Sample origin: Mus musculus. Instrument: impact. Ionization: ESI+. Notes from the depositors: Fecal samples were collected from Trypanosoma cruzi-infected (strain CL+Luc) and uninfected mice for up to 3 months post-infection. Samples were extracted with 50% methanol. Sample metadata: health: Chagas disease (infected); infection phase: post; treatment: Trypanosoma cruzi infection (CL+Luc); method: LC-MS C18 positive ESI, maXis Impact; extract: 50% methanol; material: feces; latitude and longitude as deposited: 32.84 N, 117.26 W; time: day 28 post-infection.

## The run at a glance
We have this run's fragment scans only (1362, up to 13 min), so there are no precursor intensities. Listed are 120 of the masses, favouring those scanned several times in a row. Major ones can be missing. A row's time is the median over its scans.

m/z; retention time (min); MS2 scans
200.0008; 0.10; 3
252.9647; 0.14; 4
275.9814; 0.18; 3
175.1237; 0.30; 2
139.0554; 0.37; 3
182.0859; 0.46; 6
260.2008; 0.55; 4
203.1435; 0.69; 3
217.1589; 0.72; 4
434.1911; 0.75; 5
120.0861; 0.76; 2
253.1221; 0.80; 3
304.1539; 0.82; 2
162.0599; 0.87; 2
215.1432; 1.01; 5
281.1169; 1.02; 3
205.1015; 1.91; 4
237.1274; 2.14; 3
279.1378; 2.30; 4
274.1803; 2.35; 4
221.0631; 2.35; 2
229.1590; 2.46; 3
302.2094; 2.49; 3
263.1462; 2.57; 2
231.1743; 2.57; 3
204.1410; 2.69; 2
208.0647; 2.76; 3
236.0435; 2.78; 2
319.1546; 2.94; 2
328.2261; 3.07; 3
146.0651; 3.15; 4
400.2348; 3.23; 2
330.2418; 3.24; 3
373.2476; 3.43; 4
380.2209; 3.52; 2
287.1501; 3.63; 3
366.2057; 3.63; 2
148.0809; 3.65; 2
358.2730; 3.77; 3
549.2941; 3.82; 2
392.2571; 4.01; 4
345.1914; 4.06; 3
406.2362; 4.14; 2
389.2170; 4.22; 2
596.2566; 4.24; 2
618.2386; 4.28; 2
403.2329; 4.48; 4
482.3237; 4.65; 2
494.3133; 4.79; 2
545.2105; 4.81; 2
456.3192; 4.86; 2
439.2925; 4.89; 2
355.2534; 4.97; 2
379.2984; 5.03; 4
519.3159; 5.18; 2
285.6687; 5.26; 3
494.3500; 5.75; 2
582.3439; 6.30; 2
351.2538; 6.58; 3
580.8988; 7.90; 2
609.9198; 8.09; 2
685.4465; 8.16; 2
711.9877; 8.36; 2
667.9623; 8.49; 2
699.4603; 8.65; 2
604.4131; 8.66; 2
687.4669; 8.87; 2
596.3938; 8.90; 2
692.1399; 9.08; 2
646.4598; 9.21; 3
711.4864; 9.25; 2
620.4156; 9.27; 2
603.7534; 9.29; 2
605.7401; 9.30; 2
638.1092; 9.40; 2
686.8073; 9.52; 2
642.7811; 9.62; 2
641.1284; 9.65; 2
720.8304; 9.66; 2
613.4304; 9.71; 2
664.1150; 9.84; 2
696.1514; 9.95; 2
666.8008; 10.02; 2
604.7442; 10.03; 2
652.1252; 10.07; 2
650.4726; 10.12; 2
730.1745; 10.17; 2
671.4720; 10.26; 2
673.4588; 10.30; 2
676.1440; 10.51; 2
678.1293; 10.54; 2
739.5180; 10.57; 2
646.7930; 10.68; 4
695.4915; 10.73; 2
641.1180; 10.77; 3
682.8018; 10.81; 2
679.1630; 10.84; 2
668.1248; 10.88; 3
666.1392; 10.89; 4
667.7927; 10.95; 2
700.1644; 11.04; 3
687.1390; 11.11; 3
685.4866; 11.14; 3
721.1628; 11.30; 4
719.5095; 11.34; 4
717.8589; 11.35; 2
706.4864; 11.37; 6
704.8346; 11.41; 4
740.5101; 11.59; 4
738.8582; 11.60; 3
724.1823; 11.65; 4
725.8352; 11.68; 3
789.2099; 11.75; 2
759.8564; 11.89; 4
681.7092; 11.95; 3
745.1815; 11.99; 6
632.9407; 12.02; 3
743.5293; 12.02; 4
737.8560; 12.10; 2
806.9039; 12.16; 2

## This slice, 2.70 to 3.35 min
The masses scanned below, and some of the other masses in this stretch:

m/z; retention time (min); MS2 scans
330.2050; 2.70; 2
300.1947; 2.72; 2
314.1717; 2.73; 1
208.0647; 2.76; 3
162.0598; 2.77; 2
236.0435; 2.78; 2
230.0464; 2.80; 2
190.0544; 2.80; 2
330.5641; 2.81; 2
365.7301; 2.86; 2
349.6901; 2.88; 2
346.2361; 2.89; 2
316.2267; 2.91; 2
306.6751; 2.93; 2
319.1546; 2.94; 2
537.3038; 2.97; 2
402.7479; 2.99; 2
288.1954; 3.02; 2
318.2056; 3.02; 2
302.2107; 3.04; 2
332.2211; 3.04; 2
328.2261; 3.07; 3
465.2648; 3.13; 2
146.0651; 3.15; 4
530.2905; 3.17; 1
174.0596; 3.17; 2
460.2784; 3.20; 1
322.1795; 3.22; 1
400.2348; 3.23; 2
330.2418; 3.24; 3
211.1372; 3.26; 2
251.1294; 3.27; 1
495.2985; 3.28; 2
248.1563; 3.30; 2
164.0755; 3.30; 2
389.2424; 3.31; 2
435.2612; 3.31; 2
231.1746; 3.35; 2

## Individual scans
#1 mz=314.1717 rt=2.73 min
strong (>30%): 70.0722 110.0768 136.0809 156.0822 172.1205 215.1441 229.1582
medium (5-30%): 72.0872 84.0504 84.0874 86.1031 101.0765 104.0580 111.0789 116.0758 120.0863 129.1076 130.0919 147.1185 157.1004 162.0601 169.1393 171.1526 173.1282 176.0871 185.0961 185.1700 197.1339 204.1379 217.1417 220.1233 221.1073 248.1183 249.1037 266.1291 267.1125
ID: By mass alone: 156.0822 C11H10N+, 147.1185 C11H15+.

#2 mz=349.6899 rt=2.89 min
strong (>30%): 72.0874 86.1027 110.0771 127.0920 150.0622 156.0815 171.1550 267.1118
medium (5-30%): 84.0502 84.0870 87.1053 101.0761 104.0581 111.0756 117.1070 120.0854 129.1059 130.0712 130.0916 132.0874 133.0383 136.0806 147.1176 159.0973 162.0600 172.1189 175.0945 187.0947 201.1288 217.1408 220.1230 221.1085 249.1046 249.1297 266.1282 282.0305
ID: By mass alone: 147.1176 C11H15+.

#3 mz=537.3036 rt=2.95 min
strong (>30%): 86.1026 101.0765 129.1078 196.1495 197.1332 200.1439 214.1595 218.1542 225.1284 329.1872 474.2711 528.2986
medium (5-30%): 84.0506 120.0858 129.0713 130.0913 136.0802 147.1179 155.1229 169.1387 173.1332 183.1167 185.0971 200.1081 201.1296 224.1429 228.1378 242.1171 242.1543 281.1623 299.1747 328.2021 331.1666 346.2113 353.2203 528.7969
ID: By mass alone: 147.1179 C11H15+, 129.0713 C10H9+.

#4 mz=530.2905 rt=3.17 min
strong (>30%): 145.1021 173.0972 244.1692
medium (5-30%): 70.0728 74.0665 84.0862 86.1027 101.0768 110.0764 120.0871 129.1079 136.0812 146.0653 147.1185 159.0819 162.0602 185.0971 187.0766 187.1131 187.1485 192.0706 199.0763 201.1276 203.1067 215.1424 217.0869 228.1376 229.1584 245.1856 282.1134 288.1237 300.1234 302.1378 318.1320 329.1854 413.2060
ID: By mass alone: 147.1185 C11H15+, 145.1021 C11H13+.

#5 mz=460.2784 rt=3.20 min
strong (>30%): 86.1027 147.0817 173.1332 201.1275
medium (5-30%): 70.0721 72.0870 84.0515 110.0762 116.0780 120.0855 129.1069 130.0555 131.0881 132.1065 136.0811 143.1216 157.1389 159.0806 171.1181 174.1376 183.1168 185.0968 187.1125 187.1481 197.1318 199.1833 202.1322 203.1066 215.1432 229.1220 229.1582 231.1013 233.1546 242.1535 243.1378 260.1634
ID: Tentative composition C20H38N5O7+.
Peak assignments:
- 233.1546 C15H21O2+
- 199.1833 C11H23N2O+
- 197.1318 C15H17+
- 187.1481 C14H19+
- 187.1125 C13H15O+
- 185.0968 C13H13O+
- 183.1168 C14H15+
- 173.1332 C13H17+
- 171.1181 C13H15+
- 159.0806 C11H11O+
- 147.0817 C10H11O+

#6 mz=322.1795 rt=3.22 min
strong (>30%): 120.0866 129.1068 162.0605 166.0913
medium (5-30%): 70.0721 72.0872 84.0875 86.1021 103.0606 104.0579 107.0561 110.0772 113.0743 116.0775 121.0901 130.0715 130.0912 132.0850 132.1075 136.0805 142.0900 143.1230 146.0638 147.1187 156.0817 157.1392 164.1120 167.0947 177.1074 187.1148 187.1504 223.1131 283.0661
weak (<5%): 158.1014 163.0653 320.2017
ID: Ion formula C16H24N3O4+; adduct and structure open. This scan alone may not settle the call. Much of the strong signal is not assigned to this ion.

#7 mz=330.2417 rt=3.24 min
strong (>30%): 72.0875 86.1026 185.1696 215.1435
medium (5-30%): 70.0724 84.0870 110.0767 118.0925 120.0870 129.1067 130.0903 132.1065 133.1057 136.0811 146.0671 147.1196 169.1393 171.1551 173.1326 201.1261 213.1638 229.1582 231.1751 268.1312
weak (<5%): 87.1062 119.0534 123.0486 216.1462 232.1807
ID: Tentative composition C16H32N3O4+. This scan alone may not settle the call. Much of the strong signal is not assigned to this ion.

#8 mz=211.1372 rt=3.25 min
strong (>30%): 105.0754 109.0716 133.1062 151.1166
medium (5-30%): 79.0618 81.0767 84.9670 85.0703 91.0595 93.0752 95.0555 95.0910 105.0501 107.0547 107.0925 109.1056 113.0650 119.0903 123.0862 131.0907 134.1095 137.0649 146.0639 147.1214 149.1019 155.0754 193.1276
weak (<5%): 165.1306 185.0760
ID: Mass differences fit C4H8 to 155.0754, C2H4O2 to 151.1166, CH2O2 + H2O to 147.1214.

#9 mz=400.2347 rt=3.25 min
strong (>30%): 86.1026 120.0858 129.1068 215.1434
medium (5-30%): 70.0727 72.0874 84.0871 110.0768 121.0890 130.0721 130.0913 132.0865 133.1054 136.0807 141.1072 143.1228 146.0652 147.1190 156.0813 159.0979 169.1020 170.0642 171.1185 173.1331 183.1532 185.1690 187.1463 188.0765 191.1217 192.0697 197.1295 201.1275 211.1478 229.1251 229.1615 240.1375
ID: By mass alone: 171.1185 C13H15+.

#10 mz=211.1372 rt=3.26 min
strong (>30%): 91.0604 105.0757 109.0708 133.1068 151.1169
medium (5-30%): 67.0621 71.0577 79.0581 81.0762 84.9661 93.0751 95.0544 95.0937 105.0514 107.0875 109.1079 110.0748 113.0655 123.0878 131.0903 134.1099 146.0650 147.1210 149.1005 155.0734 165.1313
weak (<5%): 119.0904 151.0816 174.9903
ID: Mass differences fit C4H8 to 155.0734, C2H4O2 to 151.1169, CH2O2 + H2O to 147.1210.

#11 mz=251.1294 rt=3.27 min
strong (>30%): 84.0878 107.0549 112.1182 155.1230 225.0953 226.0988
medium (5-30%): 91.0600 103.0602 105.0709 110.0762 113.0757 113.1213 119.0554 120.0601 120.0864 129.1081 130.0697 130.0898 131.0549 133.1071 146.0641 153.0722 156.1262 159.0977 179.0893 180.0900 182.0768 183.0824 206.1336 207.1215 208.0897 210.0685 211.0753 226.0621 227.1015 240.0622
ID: Mass differences fit C6H10O4 to 105.0709. By mass alone: 105.0709 C8H9+.

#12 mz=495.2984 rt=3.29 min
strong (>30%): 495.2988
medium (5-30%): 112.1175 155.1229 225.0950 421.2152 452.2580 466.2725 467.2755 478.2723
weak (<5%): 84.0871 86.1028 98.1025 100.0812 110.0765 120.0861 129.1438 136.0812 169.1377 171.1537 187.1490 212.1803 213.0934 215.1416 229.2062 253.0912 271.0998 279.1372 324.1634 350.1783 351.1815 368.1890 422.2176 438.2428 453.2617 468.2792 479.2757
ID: Likely formula C28H38N4O4 ([M+H]+, ion C28H39N4O4+). Class: Macrolactams.
Peak assignments:
- 495.2988 C28H39N4O4+ (precursor)
- 478.2723 C28H36N3O4+ (loss of NH3)
- 466.2725 C27H36N3O4+ (loss of CH3N)
- 452.2580 C26H34N3O4+ (loss of C2H5N)
- 438.2428 C25H32N3O4+ (loss of C3H7N)
- 421.2152 C25H29N2O4+ (loss of C3H10N2)
- 368.1890 C22H26NO4+
- 350.1783 C22H24NO3+
- 324.1634 C20H22NO3+
- 215.1416 C10H19N2O3+
- 213.0934 C14H13O2+
- 187.1490 C14H19+
Candidates for C28H38N4O4 [M+H]+, with the chance of each:
- O=C1CC2NCCCNCCCCN(CCCN1)C(=O)CCc1ccc(O)c(c1)Oc1ccc2cc1 (in silico) 0.17
- other 0.83

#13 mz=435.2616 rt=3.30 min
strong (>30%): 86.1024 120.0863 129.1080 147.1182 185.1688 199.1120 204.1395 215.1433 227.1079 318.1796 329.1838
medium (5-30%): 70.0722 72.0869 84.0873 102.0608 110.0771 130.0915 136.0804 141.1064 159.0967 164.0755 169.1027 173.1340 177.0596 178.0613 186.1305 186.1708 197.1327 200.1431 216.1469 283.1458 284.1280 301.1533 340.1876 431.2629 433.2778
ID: By mass alone: 173.1340 C13H17+, 169.1027 C13H13+, 147.1182 C11H15+.

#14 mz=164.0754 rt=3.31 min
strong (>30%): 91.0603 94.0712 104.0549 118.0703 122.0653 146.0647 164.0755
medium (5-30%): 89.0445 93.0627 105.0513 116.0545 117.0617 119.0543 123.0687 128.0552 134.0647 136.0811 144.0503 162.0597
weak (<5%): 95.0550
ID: Tentative composition C6H14NO2S+. This scan alone may not settle the call.
Peak assignments:
- 164.0755 C6H14NO2S+ (precursor)
- 146.0647 C6H12NOS+ (loss of H2O)
- 136.0811 C5H14NOS+ (loss of CO)
- 134.0647 C5H12NOS+ (loss of CH2O)
- 122.0653 C4H12NOS+ (loss of C2H2O)
- 119.0543 C5H11OS+ (loss of CH3NO)
- 118.0703 C5H12NS+ (loss of CH2O2)
- 116.0545 C5H10NS+ (loss of CH4O2)
- 104.0549 C4H10NS+ (loss of C2H4O2)

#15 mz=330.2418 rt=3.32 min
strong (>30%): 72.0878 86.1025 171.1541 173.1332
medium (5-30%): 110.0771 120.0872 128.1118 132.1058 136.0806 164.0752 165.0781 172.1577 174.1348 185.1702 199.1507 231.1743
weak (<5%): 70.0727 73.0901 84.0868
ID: Tentative composition C16H32N3O4+. Much of the strong signal is not assigned to this ion.

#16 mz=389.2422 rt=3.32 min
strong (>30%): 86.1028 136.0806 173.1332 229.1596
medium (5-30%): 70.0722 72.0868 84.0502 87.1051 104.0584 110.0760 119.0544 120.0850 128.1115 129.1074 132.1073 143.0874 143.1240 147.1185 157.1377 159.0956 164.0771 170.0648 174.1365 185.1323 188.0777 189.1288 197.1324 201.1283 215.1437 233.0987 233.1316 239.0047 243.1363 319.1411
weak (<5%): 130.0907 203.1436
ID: By mass alone: 147.1185 C11H15+, 143.0874 C11H11+.

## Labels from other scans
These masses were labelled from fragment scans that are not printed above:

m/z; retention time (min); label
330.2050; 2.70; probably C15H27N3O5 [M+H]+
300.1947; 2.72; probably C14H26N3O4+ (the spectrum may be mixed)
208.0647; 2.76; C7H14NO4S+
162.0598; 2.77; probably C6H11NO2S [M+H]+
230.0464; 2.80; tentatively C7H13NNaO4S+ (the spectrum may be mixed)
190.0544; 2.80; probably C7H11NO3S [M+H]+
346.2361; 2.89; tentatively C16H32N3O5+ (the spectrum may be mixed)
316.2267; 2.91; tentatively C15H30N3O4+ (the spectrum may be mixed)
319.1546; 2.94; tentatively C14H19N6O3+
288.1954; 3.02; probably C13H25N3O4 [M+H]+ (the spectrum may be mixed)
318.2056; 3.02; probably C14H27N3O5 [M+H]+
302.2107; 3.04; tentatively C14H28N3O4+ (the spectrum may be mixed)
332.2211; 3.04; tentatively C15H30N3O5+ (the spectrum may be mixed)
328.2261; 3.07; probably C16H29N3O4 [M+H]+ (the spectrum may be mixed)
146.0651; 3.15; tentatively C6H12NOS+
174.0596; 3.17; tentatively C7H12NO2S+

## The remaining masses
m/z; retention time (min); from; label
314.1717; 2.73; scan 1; unassigned
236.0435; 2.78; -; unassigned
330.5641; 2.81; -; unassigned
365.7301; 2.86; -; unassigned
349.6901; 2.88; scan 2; unassigned
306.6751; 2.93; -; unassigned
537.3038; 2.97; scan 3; unassigned
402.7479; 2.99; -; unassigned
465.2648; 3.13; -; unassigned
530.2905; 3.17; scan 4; unassigned
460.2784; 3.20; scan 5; tentatively C20H38N5O7+
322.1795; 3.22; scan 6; probably C16H24N3O4+ (the spectrum may be mixed)
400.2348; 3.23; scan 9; unassigned
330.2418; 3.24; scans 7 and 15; tentatively C16H32N3O4+ (the spectrum may be mixed)
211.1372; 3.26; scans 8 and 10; unassigned
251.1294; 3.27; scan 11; unassigned
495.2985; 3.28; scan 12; probably C28H38N4O4 [M+H]+
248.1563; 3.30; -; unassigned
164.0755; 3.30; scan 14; tentatively C6H14NO2S+
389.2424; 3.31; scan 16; unassigned
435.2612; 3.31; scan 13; unassigned
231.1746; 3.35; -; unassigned